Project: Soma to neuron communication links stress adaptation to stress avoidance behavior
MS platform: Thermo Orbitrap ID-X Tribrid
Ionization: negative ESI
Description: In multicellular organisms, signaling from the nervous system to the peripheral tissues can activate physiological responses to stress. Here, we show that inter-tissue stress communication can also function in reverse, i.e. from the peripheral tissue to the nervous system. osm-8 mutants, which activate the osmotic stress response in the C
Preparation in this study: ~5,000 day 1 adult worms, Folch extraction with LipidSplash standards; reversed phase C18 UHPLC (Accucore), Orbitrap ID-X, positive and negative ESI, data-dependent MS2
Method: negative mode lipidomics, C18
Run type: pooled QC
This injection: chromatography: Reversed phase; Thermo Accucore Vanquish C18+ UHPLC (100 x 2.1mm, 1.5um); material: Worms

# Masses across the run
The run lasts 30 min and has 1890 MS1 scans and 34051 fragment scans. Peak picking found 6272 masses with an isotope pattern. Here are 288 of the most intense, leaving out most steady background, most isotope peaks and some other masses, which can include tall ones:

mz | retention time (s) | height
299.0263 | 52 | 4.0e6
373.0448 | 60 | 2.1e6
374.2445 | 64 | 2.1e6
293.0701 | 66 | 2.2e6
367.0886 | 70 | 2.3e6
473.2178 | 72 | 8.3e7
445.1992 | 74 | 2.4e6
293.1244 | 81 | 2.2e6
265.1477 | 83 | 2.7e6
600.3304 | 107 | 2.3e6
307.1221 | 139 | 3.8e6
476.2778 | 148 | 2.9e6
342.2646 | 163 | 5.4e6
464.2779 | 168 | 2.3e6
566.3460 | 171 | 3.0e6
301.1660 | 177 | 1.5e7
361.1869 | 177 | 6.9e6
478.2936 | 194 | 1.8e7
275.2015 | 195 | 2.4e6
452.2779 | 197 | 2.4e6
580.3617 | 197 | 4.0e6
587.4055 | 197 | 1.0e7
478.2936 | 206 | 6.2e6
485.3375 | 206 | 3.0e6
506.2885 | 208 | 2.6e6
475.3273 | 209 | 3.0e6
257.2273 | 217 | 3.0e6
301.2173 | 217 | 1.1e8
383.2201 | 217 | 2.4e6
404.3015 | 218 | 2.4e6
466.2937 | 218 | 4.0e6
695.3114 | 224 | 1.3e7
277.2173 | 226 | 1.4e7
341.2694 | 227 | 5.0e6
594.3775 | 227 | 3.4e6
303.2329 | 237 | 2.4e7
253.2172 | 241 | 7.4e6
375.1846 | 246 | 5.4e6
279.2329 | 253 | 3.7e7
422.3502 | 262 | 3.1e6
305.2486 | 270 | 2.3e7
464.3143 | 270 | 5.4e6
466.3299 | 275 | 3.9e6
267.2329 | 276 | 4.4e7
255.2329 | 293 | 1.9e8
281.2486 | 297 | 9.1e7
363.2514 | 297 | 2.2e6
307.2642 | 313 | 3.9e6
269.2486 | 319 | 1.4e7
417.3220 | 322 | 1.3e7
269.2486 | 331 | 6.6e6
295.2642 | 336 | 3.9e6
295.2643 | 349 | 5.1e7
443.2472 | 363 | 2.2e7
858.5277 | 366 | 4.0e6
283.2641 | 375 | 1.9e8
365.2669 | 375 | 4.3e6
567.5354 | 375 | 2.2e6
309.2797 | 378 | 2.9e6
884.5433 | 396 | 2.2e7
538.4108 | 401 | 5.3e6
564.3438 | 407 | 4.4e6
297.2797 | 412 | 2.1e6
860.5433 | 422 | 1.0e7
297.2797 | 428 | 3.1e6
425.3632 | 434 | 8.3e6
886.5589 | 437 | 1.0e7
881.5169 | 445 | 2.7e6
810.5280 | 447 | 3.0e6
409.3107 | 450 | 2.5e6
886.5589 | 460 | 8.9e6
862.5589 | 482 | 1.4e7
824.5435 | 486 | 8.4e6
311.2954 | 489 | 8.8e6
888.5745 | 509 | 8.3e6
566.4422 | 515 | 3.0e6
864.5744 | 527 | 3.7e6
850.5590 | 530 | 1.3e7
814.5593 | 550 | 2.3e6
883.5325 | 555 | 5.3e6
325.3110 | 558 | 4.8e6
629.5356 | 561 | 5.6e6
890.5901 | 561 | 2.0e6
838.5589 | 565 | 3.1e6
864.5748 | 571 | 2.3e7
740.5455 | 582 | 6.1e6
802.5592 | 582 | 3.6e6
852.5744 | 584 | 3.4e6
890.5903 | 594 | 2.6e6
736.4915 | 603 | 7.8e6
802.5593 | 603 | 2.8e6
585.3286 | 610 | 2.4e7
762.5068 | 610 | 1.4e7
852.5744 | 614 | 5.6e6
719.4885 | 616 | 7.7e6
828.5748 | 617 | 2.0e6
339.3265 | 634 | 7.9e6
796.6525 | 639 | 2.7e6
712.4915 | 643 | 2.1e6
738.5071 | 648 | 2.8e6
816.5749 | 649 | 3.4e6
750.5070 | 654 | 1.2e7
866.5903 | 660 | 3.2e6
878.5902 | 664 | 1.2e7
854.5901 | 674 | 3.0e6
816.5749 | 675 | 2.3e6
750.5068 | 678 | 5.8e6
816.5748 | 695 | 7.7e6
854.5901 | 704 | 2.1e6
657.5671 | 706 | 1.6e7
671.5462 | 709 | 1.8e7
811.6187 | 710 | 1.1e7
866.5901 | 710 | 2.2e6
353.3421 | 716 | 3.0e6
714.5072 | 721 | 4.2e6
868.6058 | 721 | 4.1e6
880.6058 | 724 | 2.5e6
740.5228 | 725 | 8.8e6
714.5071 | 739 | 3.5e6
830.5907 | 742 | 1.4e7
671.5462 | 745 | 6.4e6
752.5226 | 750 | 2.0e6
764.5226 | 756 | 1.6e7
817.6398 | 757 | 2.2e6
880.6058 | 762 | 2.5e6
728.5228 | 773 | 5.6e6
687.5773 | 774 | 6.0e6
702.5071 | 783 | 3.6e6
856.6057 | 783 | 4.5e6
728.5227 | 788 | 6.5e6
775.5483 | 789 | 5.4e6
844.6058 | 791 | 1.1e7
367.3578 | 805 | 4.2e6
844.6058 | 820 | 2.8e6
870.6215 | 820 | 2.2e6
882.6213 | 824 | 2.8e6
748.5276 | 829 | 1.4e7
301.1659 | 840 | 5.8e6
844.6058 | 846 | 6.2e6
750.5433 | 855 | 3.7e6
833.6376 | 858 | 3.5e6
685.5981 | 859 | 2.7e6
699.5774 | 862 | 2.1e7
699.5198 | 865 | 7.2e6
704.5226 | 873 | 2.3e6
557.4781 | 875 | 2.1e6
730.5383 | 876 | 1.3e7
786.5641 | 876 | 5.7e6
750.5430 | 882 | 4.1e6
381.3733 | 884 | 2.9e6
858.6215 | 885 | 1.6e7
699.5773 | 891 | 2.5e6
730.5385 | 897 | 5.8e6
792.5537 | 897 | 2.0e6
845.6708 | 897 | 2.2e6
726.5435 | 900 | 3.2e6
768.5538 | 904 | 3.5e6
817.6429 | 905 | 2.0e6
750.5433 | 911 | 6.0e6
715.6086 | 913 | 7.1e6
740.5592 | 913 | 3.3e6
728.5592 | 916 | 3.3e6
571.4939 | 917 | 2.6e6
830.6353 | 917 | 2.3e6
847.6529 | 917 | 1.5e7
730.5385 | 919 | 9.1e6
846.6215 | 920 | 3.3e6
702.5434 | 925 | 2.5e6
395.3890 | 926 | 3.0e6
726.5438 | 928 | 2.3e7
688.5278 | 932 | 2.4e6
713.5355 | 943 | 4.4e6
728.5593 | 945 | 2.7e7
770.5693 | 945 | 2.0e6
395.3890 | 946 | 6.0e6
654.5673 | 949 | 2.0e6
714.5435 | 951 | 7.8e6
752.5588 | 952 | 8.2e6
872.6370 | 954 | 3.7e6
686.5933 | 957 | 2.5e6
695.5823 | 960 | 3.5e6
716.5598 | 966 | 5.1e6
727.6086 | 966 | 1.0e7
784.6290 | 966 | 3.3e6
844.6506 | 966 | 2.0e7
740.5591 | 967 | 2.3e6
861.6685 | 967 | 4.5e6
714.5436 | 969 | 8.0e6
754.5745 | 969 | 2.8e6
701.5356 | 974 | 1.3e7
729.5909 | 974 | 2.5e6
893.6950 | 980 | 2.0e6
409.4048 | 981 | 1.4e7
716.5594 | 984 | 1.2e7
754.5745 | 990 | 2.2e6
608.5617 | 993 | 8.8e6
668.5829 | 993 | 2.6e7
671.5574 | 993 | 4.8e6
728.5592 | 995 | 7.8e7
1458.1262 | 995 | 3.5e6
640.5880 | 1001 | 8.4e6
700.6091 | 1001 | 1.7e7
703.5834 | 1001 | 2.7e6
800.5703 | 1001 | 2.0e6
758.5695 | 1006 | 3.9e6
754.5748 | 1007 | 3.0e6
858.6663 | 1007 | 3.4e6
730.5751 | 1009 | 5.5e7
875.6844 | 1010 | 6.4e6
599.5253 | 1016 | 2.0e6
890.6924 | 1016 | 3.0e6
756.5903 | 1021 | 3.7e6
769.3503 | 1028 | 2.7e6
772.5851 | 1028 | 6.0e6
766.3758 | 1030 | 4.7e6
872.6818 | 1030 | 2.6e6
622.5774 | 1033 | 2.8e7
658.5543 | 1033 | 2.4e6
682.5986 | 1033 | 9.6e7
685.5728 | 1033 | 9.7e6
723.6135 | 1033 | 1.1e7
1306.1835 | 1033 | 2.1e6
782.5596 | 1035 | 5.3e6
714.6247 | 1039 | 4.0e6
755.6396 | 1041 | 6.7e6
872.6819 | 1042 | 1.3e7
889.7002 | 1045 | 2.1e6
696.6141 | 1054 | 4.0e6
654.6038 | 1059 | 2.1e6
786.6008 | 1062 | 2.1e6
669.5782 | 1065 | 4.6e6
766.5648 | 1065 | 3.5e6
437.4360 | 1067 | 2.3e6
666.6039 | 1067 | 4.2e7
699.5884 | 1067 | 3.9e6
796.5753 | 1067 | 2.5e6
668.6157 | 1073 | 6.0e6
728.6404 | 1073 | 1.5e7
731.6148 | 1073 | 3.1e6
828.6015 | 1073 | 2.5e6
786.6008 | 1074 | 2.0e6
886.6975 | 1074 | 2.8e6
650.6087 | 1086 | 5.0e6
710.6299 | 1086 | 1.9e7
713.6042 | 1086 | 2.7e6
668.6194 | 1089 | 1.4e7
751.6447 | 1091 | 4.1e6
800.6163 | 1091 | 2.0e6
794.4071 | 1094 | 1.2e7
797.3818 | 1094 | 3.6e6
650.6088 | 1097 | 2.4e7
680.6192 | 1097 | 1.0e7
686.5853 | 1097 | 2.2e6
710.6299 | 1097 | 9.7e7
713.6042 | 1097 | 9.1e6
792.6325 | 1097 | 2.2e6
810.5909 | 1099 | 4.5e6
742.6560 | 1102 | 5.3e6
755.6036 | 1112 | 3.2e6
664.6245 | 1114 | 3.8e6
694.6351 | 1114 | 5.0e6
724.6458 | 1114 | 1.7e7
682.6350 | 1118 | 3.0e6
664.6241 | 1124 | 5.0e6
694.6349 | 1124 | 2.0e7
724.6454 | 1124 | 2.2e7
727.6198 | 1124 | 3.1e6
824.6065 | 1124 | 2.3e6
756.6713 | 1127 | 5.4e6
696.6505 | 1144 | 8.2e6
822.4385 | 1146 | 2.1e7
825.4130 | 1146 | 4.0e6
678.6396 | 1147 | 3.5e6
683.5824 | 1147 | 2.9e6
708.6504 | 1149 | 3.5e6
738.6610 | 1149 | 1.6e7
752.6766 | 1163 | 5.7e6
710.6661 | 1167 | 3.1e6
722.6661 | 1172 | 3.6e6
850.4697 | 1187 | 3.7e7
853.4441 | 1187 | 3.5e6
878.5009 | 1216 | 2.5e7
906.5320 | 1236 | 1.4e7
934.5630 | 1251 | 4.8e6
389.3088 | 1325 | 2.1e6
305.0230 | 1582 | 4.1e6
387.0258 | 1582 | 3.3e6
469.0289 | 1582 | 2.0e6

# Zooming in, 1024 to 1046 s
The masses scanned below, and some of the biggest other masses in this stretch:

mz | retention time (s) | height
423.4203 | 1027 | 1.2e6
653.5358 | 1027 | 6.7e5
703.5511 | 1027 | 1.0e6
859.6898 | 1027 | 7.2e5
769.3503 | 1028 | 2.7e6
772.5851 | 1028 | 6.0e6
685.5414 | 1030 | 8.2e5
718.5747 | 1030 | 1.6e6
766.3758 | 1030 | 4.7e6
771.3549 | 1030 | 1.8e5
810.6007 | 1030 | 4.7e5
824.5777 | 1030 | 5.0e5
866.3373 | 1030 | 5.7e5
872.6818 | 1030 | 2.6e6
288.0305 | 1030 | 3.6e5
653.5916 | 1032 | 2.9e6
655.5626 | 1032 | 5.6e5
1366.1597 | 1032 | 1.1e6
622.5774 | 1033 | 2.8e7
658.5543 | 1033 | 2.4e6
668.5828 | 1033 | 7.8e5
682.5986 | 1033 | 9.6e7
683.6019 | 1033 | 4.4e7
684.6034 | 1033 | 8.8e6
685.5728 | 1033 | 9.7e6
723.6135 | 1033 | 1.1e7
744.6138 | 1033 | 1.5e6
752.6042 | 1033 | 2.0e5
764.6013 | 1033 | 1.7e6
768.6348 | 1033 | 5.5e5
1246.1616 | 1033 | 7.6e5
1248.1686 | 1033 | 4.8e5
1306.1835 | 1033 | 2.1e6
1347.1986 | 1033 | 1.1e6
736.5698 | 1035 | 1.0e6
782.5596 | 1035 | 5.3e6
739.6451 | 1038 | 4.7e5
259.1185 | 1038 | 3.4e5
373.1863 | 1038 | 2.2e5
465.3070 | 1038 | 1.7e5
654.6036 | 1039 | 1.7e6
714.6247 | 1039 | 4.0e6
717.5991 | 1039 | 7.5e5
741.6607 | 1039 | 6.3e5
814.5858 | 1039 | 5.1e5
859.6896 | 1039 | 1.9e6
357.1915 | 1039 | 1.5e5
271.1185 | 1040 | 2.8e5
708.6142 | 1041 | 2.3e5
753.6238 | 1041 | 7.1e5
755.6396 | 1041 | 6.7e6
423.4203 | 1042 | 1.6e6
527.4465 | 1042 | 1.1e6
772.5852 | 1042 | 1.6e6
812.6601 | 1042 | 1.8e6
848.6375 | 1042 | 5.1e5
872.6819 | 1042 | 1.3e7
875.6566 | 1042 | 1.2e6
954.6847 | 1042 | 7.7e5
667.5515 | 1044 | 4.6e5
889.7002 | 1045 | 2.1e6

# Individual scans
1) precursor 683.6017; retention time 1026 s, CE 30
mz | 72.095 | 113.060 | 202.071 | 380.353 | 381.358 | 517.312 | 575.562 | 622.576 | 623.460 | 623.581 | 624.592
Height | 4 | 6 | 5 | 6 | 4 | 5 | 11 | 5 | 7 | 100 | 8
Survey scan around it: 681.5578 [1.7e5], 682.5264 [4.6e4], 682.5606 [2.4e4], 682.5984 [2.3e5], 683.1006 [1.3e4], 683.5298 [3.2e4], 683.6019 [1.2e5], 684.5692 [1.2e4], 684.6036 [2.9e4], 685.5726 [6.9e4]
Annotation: Reads as inorganic or metal-containing ion. Estimated probability 0.80.

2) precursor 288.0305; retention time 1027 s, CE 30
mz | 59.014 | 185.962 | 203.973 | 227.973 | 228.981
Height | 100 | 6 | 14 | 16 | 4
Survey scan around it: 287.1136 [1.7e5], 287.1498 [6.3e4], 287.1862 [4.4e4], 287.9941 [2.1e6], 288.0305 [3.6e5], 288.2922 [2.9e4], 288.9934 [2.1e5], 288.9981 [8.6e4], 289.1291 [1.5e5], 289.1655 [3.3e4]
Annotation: Formula candidates: C11H12Cl2N3O2-, score 0.10. The spectrum may be mixed.

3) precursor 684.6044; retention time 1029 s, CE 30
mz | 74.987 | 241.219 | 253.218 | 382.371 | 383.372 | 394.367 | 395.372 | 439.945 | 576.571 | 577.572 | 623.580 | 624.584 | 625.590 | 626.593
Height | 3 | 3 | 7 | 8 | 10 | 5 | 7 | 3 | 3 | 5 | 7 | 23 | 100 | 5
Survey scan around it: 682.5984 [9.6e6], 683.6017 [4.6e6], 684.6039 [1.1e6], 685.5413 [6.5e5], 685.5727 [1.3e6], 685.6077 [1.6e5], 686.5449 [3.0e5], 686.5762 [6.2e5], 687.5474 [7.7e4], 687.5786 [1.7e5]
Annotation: Losses from the precursor: C2H4O2 to 624.584. Best ion formula, uncertain: C41H80NO6-. The selected precursor is its M+2 isotope peak.

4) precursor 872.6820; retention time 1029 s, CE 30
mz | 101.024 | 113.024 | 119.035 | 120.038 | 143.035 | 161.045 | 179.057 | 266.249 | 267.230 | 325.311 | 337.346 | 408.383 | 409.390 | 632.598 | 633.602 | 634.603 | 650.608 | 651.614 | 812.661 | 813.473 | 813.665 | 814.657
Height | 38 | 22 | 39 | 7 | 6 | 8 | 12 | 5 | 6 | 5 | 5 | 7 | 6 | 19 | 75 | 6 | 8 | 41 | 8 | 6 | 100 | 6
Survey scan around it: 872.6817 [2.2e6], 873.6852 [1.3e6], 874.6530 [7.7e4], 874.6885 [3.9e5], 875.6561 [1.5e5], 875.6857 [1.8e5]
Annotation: Assigned ions: 119.035 C4H7O4-, 101.024 C4H5O3-. Best ion formula, uncertain: C49H94NO11-.

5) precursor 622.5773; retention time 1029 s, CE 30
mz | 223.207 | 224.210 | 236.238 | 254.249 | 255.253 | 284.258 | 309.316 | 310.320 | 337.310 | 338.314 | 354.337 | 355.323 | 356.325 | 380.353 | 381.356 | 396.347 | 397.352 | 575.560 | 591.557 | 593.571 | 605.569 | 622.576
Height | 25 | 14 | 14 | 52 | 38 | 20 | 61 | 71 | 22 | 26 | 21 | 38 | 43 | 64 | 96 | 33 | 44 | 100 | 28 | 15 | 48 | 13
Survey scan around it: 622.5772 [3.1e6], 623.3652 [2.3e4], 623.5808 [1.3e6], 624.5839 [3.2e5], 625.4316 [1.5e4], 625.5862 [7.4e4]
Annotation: Assigned product ions: 380.353 C24H46NO2-, 309.316 C21H41O-. Composition C39H76NO4-; not identified further.

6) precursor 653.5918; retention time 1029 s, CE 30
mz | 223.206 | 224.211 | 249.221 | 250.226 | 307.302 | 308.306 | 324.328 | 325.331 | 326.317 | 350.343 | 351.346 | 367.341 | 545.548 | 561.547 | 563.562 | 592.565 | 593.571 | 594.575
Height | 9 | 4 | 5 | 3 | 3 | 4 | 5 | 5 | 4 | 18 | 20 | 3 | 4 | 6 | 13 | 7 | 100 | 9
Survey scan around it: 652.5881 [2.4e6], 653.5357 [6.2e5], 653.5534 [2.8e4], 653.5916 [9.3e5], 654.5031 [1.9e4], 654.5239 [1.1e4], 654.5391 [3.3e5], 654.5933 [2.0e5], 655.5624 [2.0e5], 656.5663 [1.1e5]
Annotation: Losses from the precursor: C2H4O2 to 593.571. Best ion formula, uncertain: C40H78NO5-. The selected precursor is its M+1 isotope peak.

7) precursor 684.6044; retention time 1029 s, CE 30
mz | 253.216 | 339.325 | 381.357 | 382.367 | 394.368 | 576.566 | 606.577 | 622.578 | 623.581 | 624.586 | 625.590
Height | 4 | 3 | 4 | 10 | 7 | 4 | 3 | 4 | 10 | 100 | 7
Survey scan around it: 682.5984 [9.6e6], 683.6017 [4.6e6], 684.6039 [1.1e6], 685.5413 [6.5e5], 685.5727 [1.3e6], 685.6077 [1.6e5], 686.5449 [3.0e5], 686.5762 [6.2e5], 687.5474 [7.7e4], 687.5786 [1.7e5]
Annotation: Best ion formula, uncertain: C41H80NO6-. The selected precursor is its M+2 isotope peak.

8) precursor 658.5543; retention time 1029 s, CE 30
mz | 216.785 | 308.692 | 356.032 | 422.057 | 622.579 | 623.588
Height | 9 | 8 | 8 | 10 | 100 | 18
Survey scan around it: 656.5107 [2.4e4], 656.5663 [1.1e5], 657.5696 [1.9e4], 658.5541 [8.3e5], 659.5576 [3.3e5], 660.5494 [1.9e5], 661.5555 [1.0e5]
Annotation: Elutes with scan 5, and together they fit one molecule, C39H77NO4, as [M-H]- there and [M+Cl]- here. From this scan alone: Reads as inorganic or metal-containing ion. Estimated probability 0.65.

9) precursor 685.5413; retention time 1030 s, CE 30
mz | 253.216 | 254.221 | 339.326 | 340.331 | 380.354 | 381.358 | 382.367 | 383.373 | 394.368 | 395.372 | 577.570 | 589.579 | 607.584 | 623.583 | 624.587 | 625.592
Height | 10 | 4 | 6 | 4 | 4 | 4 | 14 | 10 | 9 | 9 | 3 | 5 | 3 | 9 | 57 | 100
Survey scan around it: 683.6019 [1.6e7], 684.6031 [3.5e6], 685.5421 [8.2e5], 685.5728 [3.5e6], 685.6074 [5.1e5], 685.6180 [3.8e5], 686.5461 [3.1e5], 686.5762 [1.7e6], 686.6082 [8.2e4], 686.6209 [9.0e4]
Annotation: Reads as inorganic or metal-containing ion. A better scan would help confirm this. Estimated probability 0.78. The spectrum may be mixed.

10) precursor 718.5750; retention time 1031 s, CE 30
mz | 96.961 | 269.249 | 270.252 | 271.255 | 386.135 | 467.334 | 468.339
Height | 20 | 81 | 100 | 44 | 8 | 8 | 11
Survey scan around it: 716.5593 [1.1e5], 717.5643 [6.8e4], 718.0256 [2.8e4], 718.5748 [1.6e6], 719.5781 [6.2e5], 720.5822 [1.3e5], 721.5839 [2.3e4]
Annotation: Composition C40H81NO7P-; not identified further. Much of the strong signal is not assigned to this ion.

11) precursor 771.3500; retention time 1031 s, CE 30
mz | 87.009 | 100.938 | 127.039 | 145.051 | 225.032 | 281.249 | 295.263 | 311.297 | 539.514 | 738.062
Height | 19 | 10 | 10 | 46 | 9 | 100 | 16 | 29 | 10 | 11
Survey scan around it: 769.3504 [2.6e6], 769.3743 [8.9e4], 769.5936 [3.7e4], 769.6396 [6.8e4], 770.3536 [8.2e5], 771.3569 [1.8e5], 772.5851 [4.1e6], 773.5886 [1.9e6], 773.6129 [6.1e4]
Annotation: Not annotated.

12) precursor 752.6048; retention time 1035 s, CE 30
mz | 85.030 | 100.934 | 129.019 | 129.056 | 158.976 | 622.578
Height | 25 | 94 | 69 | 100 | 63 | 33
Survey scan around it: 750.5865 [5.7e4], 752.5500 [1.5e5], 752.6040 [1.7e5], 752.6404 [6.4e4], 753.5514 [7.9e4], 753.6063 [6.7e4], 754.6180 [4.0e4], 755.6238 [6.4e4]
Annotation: Fragment formulas: 622.578 C39H76NO4-, 129.056 C6H9O3-, 129.019 C5H5O4-, 85.030 C4H5O2-. Best ion formula, uncertain: C44H82NO8-. Estimated probability 0.54. The spectrum may be mixed.

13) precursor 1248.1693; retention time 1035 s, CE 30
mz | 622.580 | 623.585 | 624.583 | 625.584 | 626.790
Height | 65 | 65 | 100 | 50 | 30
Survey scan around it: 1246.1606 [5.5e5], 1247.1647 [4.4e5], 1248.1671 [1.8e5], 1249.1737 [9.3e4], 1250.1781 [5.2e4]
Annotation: Best ion formula, uncertain: C78H153N2O8-. The selected precursor is its M+2 isotope peak.

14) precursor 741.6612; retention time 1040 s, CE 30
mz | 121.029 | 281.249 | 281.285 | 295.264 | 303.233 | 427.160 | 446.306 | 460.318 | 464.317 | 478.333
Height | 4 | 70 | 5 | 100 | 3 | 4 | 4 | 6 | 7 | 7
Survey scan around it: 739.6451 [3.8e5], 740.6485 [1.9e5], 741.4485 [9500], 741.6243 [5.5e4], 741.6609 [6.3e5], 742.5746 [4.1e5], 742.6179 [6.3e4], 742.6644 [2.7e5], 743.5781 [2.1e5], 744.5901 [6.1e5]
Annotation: Fragment formulas: 295.264 C19H35O2-, 281.285 C19H37O-, 281.249 C18H33O2-, 121.029 C7H5O2-. Precursor ion composition C45H89O7-; no structure assigned.

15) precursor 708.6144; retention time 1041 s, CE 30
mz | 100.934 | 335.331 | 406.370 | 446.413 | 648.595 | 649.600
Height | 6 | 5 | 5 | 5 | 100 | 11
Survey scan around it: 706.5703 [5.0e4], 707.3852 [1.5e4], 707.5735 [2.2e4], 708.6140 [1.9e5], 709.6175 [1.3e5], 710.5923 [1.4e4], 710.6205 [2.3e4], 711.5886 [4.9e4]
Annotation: Assigned product ions: 648.595 C41H78NO4-, 406.370 C26H48NO2-. Lipid Cer 41:2;O3 (C41H79NO4, [M+CH3COO]-); chains and positions are not fixed. Estimated probability 0.95.

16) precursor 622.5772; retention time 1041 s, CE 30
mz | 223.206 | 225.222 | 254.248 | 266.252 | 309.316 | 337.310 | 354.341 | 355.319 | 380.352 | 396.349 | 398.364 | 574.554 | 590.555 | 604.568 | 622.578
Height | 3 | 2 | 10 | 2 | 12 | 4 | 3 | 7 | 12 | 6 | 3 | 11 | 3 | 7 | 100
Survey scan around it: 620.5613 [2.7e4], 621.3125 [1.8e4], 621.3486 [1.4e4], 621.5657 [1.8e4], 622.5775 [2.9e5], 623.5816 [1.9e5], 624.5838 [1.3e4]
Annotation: Assigned ions: 604.568 C39H74NO3-, 396.349 C24H46NO3-, 380.352 C24H46NO2-, 337.310 C22H41O2-, 309.316 C21H41O-, 254.248 C16H32NO-. Ion C39H76NO4-, likely [M-H]- of C39H77NO4; structure open. Estimated probability 0.99.

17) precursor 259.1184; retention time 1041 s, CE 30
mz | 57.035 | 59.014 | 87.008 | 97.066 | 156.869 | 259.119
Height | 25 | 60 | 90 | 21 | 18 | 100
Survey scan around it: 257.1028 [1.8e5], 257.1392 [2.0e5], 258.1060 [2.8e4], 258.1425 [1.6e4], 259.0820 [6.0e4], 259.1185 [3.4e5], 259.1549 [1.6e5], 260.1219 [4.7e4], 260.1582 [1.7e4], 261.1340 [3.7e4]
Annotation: Fragment formulas: 97.066 C6H9O-, 87.008 C3H3O3-, 59.014 C2H3O2-, 57.035 C3H5O-. Composition C12H19O6-; not identified further. Estimated probability 0.99.

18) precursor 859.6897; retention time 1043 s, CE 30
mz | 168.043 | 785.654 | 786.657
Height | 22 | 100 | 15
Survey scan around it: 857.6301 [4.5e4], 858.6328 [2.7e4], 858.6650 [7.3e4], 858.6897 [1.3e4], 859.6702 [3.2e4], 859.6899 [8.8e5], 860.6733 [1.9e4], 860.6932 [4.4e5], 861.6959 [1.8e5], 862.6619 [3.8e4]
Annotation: Fragment formulas: 785.654 C45H90N2O6P-, 168.043 C4H11NO4P-. Lipid SM 41:1;O2 (C46H93N2O6P, [M+CH3COO]-); chains and positions are not fixed. Estimated probability 0.97.

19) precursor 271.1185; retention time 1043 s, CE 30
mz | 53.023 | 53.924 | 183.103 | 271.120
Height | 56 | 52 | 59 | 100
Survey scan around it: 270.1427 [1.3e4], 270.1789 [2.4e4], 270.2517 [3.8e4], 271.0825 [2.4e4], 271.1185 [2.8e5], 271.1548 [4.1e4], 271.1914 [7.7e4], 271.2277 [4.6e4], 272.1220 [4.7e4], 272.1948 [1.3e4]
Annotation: Best ion formula, uncertain: C13H19O6-. A better scan would help confirm this.

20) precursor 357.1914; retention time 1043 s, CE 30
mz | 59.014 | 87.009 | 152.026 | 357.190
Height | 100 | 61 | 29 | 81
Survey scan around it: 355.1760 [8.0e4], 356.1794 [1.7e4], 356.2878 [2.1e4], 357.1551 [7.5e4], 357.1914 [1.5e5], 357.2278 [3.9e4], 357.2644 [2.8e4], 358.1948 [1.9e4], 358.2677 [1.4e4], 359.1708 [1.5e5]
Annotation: Assigned ions: 87.009 C3H3O3-, 59.014 C2H3O2-. Composition C18H29O7-; not identified further. Estimated probability 0.94.

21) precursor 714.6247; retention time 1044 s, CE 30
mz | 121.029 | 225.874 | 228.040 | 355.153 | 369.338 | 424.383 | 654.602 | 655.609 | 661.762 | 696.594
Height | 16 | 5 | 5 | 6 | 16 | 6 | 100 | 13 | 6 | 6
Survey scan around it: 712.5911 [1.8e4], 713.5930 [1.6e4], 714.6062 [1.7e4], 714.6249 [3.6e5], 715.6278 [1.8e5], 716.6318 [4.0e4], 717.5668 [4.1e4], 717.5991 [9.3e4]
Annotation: Composition C42H84NO7-; not identified further. Estimated probability 1.00. Class: Sphingolipids.

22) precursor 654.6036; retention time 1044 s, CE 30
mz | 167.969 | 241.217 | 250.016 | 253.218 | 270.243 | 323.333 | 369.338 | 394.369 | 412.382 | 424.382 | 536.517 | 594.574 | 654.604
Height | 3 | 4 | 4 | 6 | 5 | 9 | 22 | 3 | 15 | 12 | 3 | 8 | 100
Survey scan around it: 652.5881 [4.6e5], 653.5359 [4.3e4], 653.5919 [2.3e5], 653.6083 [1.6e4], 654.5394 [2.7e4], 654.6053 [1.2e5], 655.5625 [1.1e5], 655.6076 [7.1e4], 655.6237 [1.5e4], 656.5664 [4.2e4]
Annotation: Elutes with scan 21, and together they fit one molecule, C40H81NO5, as [M+CH3COO]- there and [M-H]- here. That would make the ion C40H80NO5-.

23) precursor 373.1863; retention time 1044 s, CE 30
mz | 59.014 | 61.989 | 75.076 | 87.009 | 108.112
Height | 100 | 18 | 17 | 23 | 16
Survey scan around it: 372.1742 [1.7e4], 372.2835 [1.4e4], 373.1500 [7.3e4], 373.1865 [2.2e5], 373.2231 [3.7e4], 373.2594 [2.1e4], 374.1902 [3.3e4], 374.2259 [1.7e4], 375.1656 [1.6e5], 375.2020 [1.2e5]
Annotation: Composition C18H29O8-; not identified further. Estimated probability 0.90.

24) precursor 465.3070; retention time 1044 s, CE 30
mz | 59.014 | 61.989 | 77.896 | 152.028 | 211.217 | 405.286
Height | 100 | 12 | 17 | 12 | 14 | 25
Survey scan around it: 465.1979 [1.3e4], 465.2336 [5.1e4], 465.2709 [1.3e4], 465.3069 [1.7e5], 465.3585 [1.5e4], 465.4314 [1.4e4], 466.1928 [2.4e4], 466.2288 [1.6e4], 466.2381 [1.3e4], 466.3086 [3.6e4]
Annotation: Losses from the precursor: C2H4O2 to 405.286.

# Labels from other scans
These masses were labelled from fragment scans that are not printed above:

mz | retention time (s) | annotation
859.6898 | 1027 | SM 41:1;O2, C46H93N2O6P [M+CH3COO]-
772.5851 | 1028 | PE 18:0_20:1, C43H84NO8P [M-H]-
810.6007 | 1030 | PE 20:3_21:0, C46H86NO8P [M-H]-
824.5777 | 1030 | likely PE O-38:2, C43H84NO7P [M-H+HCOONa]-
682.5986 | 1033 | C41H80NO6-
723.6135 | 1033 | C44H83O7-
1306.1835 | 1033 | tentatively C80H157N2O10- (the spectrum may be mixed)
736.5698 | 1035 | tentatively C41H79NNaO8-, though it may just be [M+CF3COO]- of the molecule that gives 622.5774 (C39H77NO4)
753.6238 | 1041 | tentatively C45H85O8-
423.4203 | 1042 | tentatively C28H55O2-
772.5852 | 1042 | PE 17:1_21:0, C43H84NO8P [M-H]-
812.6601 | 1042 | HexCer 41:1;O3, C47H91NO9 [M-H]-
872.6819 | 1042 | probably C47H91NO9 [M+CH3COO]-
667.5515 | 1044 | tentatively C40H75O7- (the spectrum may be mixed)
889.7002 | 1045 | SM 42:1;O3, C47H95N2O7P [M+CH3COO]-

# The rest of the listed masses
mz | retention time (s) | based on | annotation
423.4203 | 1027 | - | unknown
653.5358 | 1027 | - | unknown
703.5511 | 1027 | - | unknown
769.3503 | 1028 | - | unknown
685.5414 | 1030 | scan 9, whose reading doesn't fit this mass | unknown
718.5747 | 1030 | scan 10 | probably C40H81NO7P- (the spectrum may be mixed)
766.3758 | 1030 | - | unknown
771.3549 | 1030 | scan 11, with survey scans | probably an isotope peak of 769.3503
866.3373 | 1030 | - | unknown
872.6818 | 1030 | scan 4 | tentatively C49H94NO11-
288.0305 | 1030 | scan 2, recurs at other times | unknown (perhaps background, or a peak's tail)
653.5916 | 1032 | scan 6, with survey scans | probably an isotope peak of 652.5881
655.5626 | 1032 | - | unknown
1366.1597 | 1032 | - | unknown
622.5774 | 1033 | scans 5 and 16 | probably C39H77NO4 [M-H]-
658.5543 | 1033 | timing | probably [M+Cl]- of the molecule that gives 622.5774 (C39H77NO4)
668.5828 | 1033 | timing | probably [M+HCOO]- of the molecule that gives 622.5774 (C39H77NO4)
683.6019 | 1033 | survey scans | probably an isotope peak of 682.5986
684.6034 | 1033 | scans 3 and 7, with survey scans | probably an isotope peak of 682.5986
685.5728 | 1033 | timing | probably [M+NO3]- of the molecule that gives 622.5774 (C39H77NO4)
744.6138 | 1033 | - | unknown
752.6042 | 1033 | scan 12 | tentatively C44H82NO8- (the spectrum may be mixed)
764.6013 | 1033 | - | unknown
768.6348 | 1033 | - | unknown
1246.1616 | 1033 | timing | probably [2M-H]- of the molecule that gives 622.5774 (C39H77NO4)
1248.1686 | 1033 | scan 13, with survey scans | probably an isotope peak of 1246.1616
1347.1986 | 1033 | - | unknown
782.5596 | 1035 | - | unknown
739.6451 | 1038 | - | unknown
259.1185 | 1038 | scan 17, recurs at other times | C12H19O6- (perhaps background, or a peak's tail)
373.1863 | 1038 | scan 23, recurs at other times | C18H29O8- (perhaps background, or a peak's tail)
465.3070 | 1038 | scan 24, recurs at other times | unknown (perhaps background, or a peak's tail)
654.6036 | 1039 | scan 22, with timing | probably [M-H]- of the molecule that gives 714.6247 (C40H81NO5)
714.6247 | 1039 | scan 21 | C42H84NO7-, which with 654.6036 and 717.5991 fits [M+CH3COO]- of C40H81NO5
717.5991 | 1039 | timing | probably [M+NO3]- of the molecule that gives 714.6247 (C40H81NO5)
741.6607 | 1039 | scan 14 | C45H89O7-
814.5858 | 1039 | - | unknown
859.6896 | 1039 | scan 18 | SM 41:1;O2, C46H93N2O6P [M+CH3COO]-
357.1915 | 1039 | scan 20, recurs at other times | C18H29O7- (perhaps background, or a peak's tail)
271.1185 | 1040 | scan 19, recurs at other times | tentatively C13H19O6- (perhaps background, or a peak's tail)
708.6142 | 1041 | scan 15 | Cer 41:2;O3, C41H79NO4 [M+CH3COO]-
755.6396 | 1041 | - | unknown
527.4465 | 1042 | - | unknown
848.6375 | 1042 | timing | probably [M+Cl]- of the molecule that gives 812.6601 (HexCer 41:1;O3)
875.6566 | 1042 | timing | probably [M+NO3]- of the molecule that gives 812.6601 (HexCer 41:1;O3)
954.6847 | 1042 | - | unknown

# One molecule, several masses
- At 1033 s, 5 masses probably come from one molecule, C39H77NO4: 622.5774 [M-H]-, 668.5828 [M+HCOO]-, 658.5543 [M+Cl]-, 685.5728 [M+NO3]- and 1246.1616 [2M-H]-.
- At 1039 s, 3 masses probably come from one molecule, C40H81NO5: 714.6247 [M+CH3COO]-, 654.6036 [M-H]- and 717.5991 [M+NO3]-.
- At 1042 s, 3 masses probably come from one molecule, HexCer 41:1;O3 (C47H91NO9): 812.6601 [M-H]-, 848.6375 [M+Cl]- and 875.6566 [M+NO3]-.